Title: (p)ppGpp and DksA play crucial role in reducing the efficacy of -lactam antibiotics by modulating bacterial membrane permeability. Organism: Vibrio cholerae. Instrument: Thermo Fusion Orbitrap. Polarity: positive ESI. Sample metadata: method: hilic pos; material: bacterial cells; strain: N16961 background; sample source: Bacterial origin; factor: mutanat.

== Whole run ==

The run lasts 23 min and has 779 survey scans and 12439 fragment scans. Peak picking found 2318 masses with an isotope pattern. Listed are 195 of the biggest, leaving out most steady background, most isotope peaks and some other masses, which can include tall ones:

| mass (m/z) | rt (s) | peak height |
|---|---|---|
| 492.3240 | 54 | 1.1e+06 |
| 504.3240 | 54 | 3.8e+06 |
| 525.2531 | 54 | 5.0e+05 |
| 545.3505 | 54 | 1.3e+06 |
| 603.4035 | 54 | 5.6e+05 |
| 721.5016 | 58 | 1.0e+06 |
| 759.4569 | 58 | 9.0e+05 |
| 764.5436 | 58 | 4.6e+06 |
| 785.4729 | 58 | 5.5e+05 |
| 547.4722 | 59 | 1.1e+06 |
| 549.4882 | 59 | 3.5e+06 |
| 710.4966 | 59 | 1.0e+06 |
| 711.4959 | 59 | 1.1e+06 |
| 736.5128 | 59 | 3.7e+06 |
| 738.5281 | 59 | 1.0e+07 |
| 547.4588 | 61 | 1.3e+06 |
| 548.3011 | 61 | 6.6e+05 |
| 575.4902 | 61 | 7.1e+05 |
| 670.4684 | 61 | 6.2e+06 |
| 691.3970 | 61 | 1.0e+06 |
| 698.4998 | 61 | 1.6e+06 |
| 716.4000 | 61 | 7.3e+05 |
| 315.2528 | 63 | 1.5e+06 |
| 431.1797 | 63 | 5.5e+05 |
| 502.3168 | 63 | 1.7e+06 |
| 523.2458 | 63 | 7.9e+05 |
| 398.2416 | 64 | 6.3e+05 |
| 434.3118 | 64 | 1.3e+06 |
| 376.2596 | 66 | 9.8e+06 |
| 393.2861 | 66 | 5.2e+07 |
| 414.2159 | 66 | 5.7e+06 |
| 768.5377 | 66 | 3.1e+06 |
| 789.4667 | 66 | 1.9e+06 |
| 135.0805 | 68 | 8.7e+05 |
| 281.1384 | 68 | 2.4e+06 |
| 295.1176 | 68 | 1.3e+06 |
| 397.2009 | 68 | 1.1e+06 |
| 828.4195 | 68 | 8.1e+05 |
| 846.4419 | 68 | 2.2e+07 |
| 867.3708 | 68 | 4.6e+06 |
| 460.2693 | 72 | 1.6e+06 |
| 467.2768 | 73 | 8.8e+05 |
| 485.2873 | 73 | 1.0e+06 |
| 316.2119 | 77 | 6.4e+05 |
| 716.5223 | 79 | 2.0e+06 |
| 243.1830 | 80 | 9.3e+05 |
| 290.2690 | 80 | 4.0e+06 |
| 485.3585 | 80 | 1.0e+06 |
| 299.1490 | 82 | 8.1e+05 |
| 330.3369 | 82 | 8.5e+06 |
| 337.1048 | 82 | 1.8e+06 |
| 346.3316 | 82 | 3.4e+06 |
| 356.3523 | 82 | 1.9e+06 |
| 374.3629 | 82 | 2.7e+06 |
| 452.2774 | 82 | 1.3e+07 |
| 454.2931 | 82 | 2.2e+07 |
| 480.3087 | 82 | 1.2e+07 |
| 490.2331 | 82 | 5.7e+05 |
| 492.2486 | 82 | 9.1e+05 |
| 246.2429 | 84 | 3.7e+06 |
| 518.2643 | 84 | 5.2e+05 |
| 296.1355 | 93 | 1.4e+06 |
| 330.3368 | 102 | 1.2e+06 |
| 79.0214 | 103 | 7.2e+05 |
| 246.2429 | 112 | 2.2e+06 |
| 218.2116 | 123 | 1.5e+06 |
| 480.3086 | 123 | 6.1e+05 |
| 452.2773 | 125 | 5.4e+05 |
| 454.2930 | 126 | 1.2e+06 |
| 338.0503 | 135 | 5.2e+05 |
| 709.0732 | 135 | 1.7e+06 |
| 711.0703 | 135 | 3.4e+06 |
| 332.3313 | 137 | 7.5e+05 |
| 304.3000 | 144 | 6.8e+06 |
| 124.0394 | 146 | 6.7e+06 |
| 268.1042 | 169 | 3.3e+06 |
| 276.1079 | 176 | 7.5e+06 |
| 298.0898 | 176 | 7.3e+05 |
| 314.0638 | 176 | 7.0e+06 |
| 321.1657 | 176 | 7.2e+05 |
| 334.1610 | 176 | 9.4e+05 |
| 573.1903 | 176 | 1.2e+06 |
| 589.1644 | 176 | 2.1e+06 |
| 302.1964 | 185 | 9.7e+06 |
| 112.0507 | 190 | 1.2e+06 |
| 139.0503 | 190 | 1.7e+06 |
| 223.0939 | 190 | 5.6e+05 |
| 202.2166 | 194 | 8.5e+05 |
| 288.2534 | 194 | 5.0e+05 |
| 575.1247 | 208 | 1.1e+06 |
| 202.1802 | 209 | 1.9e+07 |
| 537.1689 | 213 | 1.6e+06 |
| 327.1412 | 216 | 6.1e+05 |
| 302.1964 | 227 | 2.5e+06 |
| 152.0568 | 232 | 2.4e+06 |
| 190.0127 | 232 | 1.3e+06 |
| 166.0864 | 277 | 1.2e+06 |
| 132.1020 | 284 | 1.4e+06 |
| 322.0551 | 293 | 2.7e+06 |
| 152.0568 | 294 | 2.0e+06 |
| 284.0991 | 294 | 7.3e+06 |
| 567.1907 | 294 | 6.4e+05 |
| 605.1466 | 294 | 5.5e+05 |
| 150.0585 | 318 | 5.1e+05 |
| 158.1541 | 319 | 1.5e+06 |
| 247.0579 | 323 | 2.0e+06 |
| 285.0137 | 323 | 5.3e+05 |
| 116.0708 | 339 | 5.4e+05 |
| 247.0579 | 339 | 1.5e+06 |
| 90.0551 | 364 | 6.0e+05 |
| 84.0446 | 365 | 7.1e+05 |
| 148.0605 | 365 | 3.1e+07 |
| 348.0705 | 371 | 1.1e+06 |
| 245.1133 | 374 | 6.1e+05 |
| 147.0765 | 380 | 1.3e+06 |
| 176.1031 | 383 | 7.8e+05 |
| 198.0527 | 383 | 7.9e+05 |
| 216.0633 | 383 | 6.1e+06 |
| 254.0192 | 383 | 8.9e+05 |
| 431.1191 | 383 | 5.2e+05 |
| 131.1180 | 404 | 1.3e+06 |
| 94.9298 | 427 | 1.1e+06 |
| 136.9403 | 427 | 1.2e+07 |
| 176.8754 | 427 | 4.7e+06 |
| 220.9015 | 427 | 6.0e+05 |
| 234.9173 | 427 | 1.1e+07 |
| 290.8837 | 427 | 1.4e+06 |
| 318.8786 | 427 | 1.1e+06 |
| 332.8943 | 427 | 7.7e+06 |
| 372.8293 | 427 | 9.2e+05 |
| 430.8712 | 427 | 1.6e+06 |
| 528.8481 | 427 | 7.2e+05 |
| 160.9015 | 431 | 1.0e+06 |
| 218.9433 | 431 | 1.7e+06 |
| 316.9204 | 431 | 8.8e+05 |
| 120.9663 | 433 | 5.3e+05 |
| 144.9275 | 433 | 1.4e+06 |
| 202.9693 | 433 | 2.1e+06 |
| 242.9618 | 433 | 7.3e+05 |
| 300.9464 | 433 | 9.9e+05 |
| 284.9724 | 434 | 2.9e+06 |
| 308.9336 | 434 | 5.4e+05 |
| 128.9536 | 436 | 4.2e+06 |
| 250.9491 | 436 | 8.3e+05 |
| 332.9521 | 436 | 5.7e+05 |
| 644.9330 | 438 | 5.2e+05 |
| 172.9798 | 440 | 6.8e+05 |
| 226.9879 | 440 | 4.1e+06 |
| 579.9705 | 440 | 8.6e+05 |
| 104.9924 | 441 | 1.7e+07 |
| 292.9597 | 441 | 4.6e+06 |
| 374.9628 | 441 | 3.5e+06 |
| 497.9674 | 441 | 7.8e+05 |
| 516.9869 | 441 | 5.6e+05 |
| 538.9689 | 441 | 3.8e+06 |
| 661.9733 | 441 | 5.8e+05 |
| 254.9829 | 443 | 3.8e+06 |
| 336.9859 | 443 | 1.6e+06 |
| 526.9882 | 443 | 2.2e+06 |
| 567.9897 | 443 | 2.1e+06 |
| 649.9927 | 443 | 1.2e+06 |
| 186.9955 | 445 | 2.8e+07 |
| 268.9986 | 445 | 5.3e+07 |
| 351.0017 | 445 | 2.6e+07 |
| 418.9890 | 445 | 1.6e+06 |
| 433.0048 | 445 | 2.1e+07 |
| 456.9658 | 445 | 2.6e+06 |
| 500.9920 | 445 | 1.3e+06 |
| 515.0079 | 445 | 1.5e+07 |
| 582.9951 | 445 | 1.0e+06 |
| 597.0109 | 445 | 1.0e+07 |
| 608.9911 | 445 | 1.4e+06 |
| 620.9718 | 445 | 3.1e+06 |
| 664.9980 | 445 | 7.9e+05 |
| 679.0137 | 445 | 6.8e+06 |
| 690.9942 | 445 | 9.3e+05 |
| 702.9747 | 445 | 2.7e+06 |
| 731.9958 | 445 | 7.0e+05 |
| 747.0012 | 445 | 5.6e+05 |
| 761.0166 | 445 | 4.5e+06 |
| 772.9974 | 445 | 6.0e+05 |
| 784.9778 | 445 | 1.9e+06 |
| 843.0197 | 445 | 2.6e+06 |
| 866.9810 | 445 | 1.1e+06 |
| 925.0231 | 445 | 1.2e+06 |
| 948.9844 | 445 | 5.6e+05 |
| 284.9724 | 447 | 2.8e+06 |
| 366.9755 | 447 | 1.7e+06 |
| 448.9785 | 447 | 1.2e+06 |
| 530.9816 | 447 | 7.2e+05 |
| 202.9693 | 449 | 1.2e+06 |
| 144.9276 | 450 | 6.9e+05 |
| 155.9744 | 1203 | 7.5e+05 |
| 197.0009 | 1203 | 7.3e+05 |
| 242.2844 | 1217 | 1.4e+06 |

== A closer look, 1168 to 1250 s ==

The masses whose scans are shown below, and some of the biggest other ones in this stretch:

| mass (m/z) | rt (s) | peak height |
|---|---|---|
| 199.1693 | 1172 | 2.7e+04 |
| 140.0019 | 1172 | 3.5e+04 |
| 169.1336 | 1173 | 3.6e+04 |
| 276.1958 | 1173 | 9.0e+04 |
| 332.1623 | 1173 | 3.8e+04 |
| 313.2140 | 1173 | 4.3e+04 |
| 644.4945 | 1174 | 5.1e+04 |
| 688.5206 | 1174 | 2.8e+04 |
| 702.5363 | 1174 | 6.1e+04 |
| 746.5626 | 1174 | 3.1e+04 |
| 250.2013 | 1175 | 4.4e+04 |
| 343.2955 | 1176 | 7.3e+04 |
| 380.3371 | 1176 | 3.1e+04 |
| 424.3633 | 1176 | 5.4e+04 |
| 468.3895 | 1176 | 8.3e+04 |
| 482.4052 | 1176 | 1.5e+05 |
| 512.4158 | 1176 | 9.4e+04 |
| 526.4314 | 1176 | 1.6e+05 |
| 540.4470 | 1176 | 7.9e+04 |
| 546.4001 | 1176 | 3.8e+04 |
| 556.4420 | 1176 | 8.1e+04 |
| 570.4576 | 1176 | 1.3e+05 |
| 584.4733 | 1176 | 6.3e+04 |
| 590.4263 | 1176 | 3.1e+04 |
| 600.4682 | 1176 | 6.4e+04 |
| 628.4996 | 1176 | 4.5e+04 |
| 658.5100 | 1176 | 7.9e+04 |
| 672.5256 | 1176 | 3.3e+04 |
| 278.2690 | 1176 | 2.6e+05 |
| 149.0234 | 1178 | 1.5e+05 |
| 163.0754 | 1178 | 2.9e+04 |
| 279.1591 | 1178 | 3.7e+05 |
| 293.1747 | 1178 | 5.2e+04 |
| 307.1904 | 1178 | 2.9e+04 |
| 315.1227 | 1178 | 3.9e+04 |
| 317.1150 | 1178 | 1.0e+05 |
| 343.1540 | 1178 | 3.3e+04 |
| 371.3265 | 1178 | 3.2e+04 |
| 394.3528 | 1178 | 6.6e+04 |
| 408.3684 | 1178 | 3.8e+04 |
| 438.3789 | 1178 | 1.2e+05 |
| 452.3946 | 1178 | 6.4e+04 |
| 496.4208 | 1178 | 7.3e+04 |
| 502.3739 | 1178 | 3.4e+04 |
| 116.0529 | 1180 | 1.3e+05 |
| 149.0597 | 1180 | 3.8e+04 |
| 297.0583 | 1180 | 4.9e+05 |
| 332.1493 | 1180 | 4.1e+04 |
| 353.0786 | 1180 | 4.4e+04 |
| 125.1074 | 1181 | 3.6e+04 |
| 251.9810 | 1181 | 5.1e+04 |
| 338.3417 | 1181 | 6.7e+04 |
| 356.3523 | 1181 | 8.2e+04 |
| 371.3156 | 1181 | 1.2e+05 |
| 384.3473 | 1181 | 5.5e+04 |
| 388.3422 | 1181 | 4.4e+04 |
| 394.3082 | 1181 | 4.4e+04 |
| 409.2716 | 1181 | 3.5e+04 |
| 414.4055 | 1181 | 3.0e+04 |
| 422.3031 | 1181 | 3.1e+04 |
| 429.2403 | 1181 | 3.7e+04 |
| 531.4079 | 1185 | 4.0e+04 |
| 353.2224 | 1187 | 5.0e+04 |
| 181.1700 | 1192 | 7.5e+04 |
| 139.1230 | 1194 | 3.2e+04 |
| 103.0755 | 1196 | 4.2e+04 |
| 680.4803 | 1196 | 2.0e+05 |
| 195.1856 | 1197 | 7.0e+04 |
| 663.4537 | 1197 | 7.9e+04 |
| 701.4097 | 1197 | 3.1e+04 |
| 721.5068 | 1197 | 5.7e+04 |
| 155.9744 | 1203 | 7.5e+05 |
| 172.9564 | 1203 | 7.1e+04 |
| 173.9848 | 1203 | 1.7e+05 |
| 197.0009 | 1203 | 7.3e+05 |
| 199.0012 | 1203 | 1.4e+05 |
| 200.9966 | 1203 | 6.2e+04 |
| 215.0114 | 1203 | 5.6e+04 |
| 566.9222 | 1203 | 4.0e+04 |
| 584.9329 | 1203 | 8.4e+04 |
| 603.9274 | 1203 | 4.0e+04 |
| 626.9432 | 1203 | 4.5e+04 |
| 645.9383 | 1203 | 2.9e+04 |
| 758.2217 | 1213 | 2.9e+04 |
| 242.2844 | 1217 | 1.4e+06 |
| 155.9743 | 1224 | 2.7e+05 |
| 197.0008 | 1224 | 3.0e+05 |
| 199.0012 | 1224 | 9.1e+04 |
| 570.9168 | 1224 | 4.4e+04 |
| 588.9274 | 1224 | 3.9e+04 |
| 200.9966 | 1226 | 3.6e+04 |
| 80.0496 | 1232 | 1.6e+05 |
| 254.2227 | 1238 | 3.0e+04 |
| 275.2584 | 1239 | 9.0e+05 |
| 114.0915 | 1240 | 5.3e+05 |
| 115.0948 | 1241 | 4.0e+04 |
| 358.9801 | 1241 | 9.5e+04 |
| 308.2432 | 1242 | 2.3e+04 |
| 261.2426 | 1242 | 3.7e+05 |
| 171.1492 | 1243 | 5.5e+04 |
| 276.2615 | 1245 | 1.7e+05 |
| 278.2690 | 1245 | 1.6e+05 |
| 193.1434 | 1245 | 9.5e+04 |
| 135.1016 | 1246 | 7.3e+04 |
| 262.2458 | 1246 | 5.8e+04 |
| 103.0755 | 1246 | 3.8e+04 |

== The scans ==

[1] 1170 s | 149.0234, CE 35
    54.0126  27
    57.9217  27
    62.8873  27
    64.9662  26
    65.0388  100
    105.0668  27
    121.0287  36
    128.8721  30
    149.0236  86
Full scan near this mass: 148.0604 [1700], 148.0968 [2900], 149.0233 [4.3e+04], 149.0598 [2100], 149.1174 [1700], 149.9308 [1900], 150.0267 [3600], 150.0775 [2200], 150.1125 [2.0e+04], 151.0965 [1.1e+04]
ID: The ion is C8H5O3+.

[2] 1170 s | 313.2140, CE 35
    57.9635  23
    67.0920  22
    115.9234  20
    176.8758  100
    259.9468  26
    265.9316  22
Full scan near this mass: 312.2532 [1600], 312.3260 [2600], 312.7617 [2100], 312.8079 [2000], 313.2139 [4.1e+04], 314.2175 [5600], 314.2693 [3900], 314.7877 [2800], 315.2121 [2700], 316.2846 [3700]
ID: The ion is C16H34KO3+. Another ion of the same compound would help confirm this. Much of the strong signal is not assigned to this ion.

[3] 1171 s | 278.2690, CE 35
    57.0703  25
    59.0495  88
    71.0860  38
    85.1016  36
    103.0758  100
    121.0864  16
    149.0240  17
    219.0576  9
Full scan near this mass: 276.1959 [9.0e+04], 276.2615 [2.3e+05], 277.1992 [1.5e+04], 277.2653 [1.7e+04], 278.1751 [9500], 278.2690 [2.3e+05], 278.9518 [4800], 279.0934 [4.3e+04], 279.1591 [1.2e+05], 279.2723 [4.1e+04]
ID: Tentatively 1-[2-(2-methoxyethoxy)ethoxy]decane, CCCCCCCCCCOCCOCCOC or a related isomer (C15H32O3, [M+NH4]+). Estimated probability 0.52. Class: Organooxygen compounds.
Peaks: 121.0864 C5H13O3+ (C10H23N lost) | 103.0758 C5H11O2+ | 85.1016 C6H13+ | 71.0860 C5H11+ | 59.0495 C3H7O+ | 57.0703 C4H9+

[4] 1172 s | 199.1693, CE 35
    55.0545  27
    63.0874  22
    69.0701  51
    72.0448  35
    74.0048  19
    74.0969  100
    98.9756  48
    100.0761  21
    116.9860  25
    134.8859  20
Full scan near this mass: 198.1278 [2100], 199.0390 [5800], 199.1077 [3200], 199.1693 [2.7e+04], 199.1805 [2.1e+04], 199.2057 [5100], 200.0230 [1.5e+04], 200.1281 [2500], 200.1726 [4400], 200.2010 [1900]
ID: Likely formula C12H22O2 ([M+H]+, ion C12H23O2+). Much of the strong signal is not assigned to this ion. The spectrum may be mixed.

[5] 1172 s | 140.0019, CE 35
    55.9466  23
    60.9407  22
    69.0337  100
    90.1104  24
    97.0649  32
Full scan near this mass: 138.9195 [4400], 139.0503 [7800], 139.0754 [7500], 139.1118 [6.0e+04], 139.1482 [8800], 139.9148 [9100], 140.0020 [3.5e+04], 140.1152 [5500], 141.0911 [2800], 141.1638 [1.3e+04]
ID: Unassigned.

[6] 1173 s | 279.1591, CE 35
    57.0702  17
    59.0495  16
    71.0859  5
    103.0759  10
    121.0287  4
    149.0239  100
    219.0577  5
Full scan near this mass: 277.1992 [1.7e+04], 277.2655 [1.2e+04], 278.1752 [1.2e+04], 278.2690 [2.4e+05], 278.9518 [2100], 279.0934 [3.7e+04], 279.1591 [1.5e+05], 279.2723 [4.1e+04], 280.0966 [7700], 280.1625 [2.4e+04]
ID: Tentatively Dibutyl phthalate, CCCCOC(=O)c1ccccc1C(=O)OCCCC or a related isomer (C16H22O4, [M+H]+). Estimated probability 0.54. Class: Benzene and substituted derivatives.
Peaks: 149.0239 C8H5O3+ (C8H18O lost) | 121.0287 C7H5O2+ (C9H18O2 lost) | 103.0759 C5H11O2+ (C11H12O2 lost) | 71.0859 C5H11+ | 59.0495 C3H7O+ | 57.0702 C4H9+

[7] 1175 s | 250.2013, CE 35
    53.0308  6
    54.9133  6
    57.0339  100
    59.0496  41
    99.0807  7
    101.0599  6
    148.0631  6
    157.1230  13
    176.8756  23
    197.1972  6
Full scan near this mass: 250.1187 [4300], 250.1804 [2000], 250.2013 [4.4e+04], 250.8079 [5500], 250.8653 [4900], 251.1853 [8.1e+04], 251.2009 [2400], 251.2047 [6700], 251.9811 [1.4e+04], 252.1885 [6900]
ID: Ion formula probably C12H28NO4+. Estimated probability 0.67.
Peaks: 157.1230 C9H17O2+ | 101.0599 C5H9O2+ | 99.0807 C6H11O+ | 59.0496 C3H7O+ (C9H21NO3 lost) | 57.0339 C3H5O+
Candidates for C12H24O4 [M+NH4]+, with the chance of each: C=CCOCC(C)OCC(C)OCC(C)O: 0.31 | 2-[2-(2-prop-2-enoxypropoxy)propoxy]propan-1-ol, C=CCOC(C)COC(C)COC(C)CO: 0.05 | something else: 0.64

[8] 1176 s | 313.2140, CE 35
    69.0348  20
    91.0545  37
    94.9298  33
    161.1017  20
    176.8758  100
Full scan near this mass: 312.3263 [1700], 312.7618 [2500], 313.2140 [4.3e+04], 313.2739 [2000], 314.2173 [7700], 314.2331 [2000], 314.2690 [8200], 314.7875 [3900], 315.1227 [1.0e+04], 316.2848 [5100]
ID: The ion is C16H34KO3+. Another ion of the same compound would help confirm this. Much of the strong signal is not assigned to this ion.

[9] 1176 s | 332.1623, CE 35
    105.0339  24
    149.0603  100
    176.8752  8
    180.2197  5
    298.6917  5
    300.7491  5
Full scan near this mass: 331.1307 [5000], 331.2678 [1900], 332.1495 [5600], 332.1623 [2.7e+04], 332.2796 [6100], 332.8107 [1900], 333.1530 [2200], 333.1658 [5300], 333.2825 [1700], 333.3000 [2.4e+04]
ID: Ion formula probably C16H27ClNO4+. Estimated probability 0.57.
Peaks: 149.0603 C9H9O2+ | 105.0339 C7H5O+
Candidates for C16H23ClO4 [M+NH4]+, with the chance of each: O=C(OCCOCCOCCCCCCl)c1ccccc1 (in silico): 0.19 | something else: 0.81

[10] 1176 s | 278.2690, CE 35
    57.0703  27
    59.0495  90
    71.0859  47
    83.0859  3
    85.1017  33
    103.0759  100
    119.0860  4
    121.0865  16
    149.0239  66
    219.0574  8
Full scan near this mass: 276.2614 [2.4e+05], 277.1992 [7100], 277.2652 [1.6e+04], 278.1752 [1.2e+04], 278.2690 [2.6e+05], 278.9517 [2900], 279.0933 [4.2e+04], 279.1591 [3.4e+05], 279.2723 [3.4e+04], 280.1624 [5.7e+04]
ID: Tentatively 1-[2-(2-methoxyethoxy)ethoxy]decane, CCCCCCCCCCOCCOCCOC or a related isomer (C15H32O3, [M+NH4]+). Estimated probability 0.52. Class: Organooxygen compounds.
Peaks: 121.0865 C5H13O3+ (C10H23N lost) | 103.0759 C5H11O2+ | 85.1017 C6H13+ | 71.0859 C5H11+ | 59.0495 C3H7O+ | 57.0703 C4H9+

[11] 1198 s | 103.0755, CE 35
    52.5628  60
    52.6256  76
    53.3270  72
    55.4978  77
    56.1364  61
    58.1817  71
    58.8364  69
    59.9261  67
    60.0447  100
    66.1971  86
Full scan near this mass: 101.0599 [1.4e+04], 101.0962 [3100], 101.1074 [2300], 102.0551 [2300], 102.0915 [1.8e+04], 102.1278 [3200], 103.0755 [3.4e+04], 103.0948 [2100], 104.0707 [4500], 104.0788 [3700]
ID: The ion is C5H11O2+. This scan alone may not settle the call. Much of the strong signal is not assigned to this ion.

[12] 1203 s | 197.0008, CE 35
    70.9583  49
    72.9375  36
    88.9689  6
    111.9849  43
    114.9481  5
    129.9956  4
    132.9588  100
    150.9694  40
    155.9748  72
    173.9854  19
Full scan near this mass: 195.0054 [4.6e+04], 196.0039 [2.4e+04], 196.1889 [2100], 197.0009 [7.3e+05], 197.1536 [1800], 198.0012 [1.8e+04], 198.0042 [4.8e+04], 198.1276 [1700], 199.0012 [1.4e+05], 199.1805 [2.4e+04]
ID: Likely inorganic or metal-containing ion. Estimated probability 0.80.

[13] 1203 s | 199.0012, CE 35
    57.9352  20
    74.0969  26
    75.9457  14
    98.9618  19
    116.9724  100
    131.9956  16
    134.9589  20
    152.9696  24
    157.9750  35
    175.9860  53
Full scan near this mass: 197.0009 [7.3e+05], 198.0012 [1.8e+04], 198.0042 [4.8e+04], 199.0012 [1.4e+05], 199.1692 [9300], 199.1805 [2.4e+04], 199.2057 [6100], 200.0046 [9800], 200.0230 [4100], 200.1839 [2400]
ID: Likely inorganic or metal-containing ion. Estimated probability 0.80.

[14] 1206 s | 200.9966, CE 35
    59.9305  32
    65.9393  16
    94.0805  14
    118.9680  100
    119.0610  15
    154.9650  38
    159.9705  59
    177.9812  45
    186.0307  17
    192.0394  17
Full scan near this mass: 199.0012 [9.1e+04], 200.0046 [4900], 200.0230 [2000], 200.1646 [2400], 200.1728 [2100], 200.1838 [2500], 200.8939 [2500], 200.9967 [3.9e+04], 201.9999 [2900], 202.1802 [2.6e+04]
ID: Likely inorganic or metal-containing ion. Estimated probability 0.80.

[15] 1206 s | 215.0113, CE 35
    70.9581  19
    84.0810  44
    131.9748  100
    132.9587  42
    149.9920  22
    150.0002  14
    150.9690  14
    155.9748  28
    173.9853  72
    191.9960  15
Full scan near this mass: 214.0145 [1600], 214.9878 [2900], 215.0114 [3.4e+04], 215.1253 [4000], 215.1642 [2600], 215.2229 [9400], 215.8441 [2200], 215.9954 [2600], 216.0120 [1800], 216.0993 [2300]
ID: Likely inorganic or metal-containing ion. Estimated probability 0.80.

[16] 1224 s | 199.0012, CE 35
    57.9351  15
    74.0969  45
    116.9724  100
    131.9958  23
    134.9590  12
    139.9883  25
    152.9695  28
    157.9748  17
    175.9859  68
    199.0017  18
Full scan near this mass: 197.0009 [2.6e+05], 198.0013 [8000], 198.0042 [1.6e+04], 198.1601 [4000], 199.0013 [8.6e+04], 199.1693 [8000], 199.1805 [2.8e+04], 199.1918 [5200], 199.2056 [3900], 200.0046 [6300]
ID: Likely inorganic or metal-containing ion. Estimated probability 0.80.

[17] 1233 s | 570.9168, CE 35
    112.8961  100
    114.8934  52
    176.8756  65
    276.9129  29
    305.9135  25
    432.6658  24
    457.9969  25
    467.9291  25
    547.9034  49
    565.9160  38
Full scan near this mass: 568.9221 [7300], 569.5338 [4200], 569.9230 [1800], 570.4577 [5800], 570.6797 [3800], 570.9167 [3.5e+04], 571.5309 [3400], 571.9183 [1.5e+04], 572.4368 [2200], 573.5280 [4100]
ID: Likely inorganic or metal-containing ion. Estimated probability 0.65.

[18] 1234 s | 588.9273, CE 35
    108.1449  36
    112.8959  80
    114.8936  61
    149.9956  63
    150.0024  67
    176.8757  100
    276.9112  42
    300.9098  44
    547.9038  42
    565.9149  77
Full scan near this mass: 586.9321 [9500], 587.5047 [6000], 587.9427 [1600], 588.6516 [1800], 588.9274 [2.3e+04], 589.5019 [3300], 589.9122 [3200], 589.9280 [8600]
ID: Likely inorganic or metal-containing ion. Estimated probability 0.65.

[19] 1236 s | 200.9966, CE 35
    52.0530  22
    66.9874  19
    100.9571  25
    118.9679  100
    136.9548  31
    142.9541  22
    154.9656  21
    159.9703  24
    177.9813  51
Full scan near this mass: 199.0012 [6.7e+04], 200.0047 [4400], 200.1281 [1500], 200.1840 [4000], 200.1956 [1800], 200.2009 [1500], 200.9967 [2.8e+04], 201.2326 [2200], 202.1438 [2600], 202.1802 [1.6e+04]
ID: Likely inorganic or metal-containing ion. Estimated probability 0.80.

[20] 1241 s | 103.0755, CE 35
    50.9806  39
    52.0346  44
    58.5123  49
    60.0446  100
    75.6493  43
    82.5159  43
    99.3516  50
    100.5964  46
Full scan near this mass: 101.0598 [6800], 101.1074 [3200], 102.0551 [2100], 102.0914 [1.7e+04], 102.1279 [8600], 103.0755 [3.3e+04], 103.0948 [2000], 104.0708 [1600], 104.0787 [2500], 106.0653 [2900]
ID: Ion formula probably C5H11O2+. May be an in-source fragment. Much of the strong signal is not assigned to this ion.

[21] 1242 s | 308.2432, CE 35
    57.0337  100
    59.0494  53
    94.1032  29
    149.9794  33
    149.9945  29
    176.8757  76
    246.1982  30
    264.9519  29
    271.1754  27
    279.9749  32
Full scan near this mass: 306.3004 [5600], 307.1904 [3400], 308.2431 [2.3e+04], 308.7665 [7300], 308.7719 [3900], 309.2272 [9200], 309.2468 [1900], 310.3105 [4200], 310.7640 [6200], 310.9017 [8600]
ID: Ion formula probably C15H34NO5+. Another ion of the same compound would help confirm this. Much of the strong signal is not assigned to this ion.

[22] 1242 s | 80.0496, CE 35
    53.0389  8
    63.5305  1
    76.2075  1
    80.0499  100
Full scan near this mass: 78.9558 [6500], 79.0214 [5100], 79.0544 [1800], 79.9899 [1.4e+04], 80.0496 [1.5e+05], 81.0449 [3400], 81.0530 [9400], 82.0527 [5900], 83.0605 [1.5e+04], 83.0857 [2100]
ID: The ion is C5H6N+. This scan alone may not settle the call. Estimated probability 0.98.
Peaks: 80.0499 precursor | 53.0389 C4H5+ (HCN lost)

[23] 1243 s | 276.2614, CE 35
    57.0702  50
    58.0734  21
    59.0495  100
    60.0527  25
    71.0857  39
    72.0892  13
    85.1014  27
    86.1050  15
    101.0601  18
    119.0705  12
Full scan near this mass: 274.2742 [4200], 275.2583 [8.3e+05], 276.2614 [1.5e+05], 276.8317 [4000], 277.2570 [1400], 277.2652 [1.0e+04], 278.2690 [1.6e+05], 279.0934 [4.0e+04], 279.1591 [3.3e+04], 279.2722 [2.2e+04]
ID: Likely formula C16H34O3 ([M+H]+, ion C16H35O3+). What was isolated is the M+1 isotope of that ion. Estimated probability 0.91.

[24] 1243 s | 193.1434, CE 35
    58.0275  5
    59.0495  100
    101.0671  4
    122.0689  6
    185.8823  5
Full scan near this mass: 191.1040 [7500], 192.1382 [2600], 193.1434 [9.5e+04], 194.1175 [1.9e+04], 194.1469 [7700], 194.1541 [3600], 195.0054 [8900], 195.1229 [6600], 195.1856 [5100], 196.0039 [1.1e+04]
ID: The ion is C9H21O4+. Estimated probability 0.96.
Peaks: 59.0495 C3H7O+ (C6H14O3 lost)

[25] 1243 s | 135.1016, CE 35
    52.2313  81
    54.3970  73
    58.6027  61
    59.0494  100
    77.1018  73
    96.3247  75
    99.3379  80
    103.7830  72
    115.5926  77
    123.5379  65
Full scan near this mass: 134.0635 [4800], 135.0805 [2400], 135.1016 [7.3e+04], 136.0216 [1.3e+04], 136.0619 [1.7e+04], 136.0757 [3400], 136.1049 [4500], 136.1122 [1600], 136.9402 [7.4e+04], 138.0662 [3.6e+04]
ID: The ion is C6H15O3+. This scan alone may not settle the call. Much of the strong signal is not assigned to this ion.

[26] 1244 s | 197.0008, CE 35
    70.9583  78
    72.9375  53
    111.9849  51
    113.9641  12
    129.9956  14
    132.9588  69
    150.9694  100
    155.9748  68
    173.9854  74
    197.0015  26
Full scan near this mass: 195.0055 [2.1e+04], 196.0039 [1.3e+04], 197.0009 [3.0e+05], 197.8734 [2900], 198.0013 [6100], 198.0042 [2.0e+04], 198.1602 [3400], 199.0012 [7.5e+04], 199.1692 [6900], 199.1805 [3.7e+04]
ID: Likely inorganic or metal-containing ion. Estimated probability 0.80.

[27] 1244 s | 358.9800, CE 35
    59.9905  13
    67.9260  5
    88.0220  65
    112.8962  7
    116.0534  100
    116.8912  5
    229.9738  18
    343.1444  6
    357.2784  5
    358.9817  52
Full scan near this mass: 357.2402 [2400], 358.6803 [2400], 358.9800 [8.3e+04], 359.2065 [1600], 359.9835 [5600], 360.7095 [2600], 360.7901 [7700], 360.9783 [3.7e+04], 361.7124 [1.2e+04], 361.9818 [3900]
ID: Reads as aluminium adduct ion (AlC15H8O7S+). Estimated probability 0.62.

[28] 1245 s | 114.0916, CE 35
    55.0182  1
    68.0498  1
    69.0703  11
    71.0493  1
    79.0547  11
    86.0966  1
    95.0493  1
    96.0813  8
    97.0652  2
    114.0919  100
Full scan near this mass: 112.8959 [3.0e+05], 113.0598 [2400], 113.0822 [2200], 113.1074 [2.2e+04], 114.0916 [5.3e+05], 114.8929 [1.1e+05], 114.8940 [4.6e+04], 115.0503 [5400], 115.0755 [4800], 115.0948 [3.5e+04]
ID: The ion is C6H12NO+. Estimated probability 1.00.
Peaks: 114.0919 precursor | 97.0652 C6H9O+ (NH3 lost) | 96.0813 C6H10N+ (H2O lost) | 86.0966 C5H12N+ (CO lost) | 79.0547 C6H7+ (H2O + NH3 lost) | 71.0493 C4H7O+ (C2H5N lost) | 69.0703 C5H9+ (CH3NO lost) | 68.0498 C4H6N+ (C2H6O lost) | 55.0182 C3H3O+ (C3H9N lost)

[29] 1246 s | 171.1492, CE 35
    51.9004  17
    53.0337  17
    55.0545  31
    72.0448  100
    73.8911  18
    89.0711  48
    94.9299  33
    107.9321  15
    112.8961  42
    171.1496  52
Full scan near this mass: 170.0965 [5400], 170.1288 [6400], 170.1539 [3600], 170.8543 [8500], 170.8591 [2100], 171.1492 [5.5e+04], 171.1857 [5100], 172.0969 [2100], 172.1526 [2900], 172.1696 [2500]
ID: Likely formula C9H18N2O ([M+H]+, ion C9H19N2O+). This scan alone may not settle the call. Estimated probability 0.89.
Peaks: 171.1496 precursor | 89.0711 C3H9N2O+ (C6H10 lost) | 72.0448 C3H6NO+ (C6H13N lost) | 55.0545 C4H7+ (C5H12N2O lost)
Candidates for C9H18N2O [M+H]+, with the chance of each: 3-Cyclohexyl-1,1-dimethylurea, CN(C)C(=O)NC1CCCCC1: 0.35 | something else: 0.65

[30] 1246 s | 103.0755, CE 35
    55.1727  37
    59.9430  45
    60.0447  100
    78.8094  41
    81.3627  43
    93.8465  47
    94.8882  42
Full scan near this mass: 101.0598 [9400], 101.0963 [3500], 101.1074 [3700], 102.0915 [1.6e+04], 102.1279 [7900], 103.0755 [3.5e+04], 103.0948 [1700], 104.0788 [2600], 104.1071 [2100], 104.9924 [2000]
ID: Ion formula probably C5H11O2+. May be an in-source fragment. Much of the strong signal is not assigned to this ion.

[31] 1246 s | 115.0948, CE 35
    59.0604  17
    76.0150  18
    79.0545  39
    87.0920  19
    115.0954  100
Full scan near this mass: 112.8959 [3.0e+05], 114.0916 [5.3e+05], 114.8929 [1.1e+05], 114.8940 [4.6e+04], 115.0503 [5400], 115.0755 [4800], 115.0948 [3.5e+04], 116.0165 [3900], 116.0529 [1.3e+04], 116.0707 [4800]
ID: The ion is C6H12NO+. What was isolated is the M+1 isotope of that ion. The spectrum may be mixed.

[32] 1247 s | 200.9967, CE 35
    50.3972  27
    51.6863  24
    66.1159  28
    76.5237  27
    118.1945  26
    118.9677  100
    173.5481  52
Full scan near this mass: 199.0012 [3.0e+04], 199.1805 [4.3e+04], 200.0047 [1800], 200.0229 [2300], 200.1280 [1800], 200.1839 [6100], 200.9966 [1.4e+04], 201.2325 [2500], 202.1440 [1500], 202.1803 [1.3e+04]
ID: Likely inorganic or metal-containing ion. This scan alone may not settle the call. Estimated probability 0.78.

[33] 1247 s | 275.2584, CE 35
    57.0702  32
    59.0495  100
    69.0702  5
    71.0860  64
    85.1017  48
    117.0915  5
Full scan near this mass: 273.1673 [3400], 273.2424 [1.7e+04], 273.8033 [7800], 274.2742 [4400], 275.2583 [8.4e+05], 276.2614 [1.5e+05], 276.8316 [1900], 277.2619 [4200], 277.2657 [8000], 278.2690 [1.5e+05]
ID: Likely formula C16H34O3 ([M+H]+, ion C16H35O3+). Estimated probability 0.99.
Peaks: 117.0915 C6H13O2+ (C10H22O lost) | 85.1017 C6H13+ (C10H22O3 lost) | 71.0860 C5H11+ | 69.0702 C5H9+ | 59.0495 C3H7O+ | 57.0702 C4H9+
Candidates for C16H34O3 [M+H]+, with the chance of each: 1-(1-decoxypropan-2-yloxy)propan-2-ol, CCCCCCCCCCOCC(C)OCC(C)O: 0.11 | CC(C)CCCC(C)CCOCC(C)OCC(C)O (in silico): 0.08 | something else: 0.81

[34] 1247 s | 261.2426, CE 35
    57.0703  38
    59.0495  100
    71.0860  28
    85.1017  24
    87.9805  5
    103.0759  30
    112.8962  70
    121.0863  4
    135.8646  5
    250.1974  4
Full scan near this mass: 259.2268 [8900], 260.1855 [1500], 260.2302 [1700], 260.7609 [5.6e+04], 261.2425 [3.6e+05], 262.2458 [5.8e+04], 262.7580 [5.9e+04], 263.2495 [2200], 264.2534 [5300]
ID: Likely formula C15H32O3 ([M+H]+, ion C15H33O3+). Estimated probability 0.96. Class: Organooxygen compounds.
Peaks: 121.0863 C5H13O3+ (C10H20 lost) | 103.0759 C5H11O2+ (C10H22O lost) | 85.1017 C6H13+ (C9H20O3 lost) | 71.0860 C5H11+ (C10H22O3 lost) | 59.0495 C3H7O+ | 57.0703 C4H9+
Candidates for C15H32O3 [M+H]+, with the chance of each: 1-[2-(2-methoxyethoxy)ethoxy]decane, CCCCCCCCCCOCCOCCOC: 0.45 | something else: 0.55

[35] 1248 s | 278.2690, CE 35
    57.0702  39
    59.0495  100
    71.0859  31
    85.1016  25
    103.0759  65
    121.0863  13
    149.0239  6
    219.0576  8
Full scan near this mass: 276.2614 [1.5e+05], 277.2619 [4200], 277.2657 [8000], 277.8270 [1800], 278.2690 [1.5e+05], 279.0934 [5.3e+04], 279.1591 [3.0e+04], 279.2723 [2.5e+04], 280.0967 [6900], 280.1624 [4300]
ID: Tentatively 1-[2-(2-methoxyethoxy)ethoxy]decane, CCCCCCCCCCOCCOCCOC or a related isomer (C15H32O3, [M+NH4]+). Estimated probability 0.52. Class: Organooxygen compounds.
Peaks: 121.0863 C5H13O3+ (C10H23N lost) | 103.0759 C5H11O2+ | 85.1016 C6H13+ | 71.0859 C5H11+ | 59.0495 C3H7O+ | 57.0702 C4H9+

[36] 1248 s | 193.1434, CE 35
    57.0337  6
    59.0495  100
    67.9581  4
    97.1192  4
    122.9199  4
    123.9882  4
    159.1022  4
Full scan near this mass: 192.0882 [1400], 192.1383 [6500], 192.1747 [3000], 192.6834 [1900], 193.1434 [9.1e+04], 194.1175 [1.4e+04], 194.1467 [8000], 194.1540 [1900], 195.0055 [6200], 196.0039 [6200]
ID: The ion is C9H21O4+. Estimated probability 0.93.
Peaks: 159.1022 C8H15O3+ | 59.0495 C3H7O+ (C6H14O3 lost) | 57.0337 C3H5O+
Candidates for C9H20O4 [M+H]+, with the chance of each: 2-[2-(2-hydroxypropoxy)propoxy]propan-1-ol, CC(O)COC(C)COC(C)CO: 0.26 | CC(CO)OCCCOCCCO (in silico): 0.04 | CCOCCC(OCC)OCCO (in silico): 0.03 | something else: 0.67

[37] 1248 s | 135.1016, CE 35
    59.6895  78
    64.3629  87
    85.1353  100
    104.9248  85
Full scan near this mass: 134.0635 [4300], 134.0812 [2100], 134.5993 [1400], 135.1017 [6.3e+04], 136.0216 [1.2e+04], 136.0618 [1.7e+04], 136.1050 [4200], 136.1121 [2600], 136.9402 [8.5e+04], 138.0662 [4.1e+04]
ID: The ion is C6H15O3+. This scan alone may not settle the call. Much of the strong signal is not assigned to this ion.

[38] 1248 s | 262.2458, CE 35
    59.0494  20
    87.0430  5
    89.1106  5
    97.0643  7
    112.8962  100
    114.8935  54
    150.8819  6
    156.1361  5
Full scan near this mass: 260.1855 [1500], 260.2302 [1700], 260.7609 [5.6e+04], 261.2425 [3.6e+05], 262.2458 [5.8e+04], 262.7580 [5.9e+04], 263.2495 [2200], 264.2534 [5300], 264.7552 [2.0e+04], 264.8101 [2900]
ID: The ion is C15H33O3+. What was isolated is the M+1 isotope of that ion. The spectrum may be mixed.

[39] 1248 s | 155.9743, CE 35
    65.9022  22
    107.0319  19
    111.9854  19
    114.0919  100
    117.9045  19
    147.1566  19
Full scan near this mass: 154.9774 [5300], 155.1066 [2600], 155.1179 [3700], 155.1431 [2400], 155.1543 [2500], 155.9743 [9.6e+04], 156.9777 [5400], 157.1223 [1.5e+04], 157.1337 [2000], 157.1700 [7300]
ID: Mass differences fit CO2 to 111.9854.

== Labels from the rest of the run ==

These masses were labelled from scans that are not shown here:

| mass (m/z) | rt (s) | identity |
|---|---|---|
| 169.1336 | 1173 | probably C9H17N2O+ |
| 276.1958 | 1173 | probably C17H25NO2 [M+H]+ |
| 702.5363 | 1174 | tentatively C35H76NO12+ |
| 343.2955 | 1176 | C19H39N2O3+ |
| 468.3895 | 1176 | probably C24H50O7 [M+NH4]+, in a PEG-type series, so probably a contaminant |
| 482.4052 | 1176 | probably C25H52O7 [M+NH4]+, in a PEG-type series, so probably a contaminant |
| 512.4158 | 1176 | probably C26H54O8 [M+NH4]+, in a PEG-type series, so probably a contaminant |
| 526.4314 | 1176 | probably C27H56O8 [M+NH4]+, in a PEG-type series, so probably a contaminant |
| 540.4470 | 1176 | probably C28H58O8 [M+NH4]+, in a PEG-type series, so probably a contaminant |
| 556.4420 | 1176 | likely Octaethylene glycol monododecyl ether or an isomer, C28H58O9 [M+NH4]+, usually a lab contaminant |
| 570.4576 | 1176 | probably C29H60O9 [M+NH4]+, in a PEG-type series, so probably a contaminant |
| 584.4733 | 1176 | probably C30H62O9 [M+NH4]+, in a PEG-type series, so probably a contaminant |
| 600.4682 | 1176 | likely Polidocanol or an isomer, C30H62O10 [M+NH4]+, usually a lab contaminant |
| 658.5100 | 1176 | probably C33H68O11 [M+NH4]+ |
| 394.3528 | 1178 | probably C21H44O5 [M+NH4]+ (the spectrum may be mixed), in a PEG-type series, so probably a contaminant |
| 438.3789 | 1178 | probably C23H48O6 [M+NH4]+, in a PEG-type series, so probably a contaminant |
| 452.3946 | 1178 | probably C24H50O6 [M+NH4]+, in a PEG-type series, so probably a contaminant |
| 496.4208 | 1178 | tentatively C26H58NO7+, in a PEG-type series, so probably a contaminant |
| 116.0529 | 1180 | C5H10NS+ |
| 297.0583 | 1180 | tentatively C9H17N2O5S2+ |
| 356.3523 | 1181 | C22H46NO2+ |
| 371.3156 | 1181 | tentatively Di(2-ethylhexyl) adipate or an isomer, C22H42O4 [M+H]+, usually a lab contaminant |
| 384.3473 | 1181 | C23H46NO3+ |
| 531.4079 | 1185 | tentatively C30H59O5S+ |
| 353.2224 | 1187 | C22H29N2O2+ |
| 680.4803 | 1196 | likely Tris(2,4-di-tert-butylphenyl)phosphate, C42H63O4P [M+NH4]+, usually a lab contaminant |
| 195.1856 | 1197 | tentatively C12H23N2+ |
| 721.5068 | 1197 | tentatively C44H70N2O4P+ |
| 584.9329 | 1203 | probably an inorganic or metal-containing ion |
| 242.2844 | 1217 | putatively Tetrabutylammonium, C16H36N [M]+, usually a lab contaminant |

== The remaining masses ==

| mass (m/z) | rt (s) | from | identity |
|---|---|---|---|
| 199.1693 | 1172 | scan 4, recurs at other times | probably C12H22O2 [M+H]+ (the spectrum may be mixed) (perhaps background, or a peak's tail) |
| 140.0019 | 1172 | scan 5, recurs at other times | unassigned (perhaps background, or a peak's tail) |
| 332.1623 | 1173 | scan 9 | tentatively C16H27ClNO4+ |
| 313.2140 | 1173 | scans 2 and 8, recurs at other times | probably C16H34KO3+ (the spectrum may be mixed) (perhaps background, or a peak's tail) |
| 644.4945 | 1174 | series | probably a PEG-type polymer or detergent, one of a series 44.026 Da apart in neutral mass |
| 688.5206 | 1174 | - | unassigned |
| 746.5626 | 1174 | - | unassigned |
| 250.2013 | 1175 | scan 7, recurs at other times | tentatively C12H28NO4+ (perhaps background, or a peak's tail) |
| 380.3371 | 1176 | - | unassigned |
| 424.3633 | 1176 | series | probably a PEG-type polymer or detergent, one of a series 44.026 Da apart in neutral mass |
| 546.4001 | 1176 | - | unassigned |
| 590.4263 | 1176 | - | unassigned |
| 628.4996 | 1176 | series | probably a PEG-type polymer or detergent, one of a series 44.026 Da apart in neutral mass |
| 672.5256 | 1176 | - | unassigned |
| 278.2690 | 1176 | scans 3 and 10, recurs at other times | tentatively 1-[2-(2-methoxyethoxy)ethoxy]decane or an isomer, C15H32O3 [M+NH4]+, usually a lab contaminant (perhaps background, or a peak's tail) |
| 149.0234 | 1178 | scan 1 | probably C8H5O3+ |
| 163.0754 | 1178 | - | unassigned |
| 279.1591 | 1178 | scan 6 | tentatively Dibutyl phthalate or an isomer, C16H22O4 [M+H]+, usually a lab contaminant |
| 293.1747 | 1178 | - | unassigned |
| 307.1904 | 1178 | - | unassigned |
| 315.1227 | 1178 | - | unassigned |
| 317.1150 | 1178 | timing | probably [M+K]+ of the molecule that gives 279.1591 (tentatively Dibutyl phthalate or an isomer), usually a lab contaminant |
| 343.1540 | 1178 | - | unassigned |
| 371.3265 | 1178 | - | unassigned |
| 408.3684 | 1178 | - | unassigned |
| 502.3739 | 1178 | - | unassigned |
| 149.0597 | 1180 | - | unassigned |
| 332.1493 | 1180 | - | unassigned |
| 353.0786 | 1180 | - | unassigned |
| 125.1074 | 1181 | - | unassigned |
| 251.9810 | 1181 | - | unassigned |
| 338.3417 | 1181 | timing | probably [M+H-H2O]+ of the molecule that gives 356.3523 (C22H45NO2) |
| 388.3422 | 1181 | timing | probably [M+NH4]+ of the molecule that gives 371.3156 (tentatively Di(2-ethylhexyl) adipate or an isomer), usually a lab contaminant |
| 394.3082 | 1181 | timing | probably [M+K]+ of the molecule that gives 356.3523 (C22H45NO2) |
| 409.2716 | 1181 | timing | probably [M+K]+ of the molecule that gives 371.3156 (tentatively Di(2-ethylhexyl) adipate or an isomer), usually a lab contaminant |
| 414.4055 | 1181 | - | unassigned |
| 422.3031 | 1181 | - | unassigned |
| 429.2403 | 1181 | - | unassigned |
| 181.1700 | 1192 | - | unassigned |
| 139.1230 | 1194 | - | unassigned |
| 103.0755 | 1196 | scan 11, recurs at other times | probably C5H11O2+ (the spectrum may be mixed) (perhaps background, or a peak's tail) |
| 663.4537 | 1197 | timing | probably [M+H]+ of the molecule that gives 680.4803 (likely Tris(2,4-di-tert-butylphenyl)phosphate), usually a lab contaminant |
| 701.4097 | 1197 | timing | probably [M+K]+ of the molecule that gives 680.4803 (likely Tris(2,4-di-tert-butylphenyl)phosphate), usually a lab contaminant |
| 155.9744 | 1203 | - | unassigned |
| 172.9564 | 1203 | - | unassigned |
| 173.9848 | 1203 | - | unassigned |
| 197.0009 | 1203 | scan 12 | probably an inorganic or metal-containing ion |
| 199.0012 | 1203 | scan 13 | probably an inorganic or metal-containing ion |
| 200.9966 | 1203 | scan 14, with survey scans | probably an isotope peak of 199.0012 |
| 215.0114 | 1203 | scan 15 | probably an inorganic or metal-containing ion |
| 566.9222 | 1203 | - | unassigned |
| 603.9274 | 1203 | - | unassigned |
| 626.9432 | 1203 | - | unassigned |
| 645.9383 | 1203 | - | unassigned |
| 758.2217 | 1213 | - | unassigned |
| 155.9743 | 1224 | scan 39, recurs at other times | unassigned (perhaps background, or a peak's tail) |
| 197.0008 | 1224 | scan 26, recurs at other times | probably an inorganic or metal-containing ion (perhaps background, or a peak's tail) |
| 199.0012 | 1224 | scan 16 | probably an inorganic or metal-containing ion |
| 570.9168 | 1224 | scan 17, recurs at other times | probably an inorganic or metal-containing ion (perhaps background, or a peak's tail) |
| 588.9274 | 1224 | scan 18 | probably an inorganic or metal-containing ion |
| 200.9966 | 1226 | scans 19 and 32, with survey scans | probably an isotope peak of 199.0012 |
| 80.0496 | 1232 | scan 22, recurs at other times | probably C5H6N+ (perhaps background, or a peak's tail) |
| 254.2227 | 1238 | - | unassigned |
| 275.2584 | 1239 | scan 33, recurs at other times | probably C16H34O3 [M+H]+ (perhaps background, or a peak's tail) |
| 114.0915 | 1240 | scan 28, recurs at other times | C6H12NO+ (perhaps background, or a peak's tail) |
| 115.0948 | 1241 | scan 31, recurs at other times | perhaps an isotope peak of C6H12NO+ (perhaps background, or a peak's tail) |
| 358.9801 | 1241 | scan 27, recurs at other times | probably an aluminium adduct ion (perhaps background, or a peak's tail) |
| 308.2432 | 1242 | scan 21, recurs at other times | tentatively C15H34NO5+ (the spectrum may be mixed) (perhaps background, or a peak's tail) |
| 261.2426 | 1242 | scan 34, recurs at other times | probably C15H32O3 [M+H]+ (perhaps background, or a peak's tail) |
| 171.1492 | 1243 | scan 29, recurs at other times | probably C9H18N2O [M+H]+ (perhaps background, or a peak's tail) |
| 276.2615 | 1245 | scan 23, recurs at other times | perhaps an isotope peak of C16H35O3+ (perhaps background, or a peak's tail) |
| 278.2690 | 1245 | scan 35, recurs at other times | tentatively 1-[2-(2-methoxyethoxy)ethoxy]decane or an isomer, C15H32O3 [M+NH4]+, usually a lab contaminant (perhaps background, or a peak's tail) |
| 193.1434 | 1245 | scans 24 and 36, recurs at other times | C9H21O4+ (perhaps background, or a peak's tail) |
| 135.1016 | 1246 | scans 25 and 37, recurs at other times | probably C6H15O3+ (the spectrum may be mixed) (perhaps background, or a peak's tail) |
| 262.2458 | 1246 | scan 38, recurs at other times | perhaps an isotope peak of C15H33O3+ (perhaps background, or a peak's tail) |
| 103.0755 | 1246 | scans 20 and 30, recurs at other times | tentatively C5H11O2+ (the spectrum may be mixed) (perhaps background, or a peak's tail) |

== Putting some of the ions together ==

- At 1178 s, 2 masses probably come from one molecule, tentatively Dibutyl phthalate or an isomer (C16H22O4), usually a lab contaminant: 279.1591 [M+H]+ and 317.1150 [M+K]+.
- At 1181 s, 3 masses probably come from one molecule, tentatively Di(2-ethylhexyl) adipate or an isomer (C22H42O4), usually a lab contaminant: 371.3156 [M+H]+, 388.3422 [M+NH4]+ and 409.2716 [M+K]+.
- At 1181 s, 3 masses probably come from one molecule, C22H45NO2: 356.3523 [M+H]+, 394.3082 [M+K]+ and 338.3417 [M+H-H2O]+.
- At 1196 s, 3 masses probably come from one molecule, likely Tris(2,4-di-tert-butylphenyl)phosphate (C42H63O4P), usually a lab contaminant: 680.4803 [M+NH4]+, 663.4537 [M+H]+ and 701.4097 [M+K]+.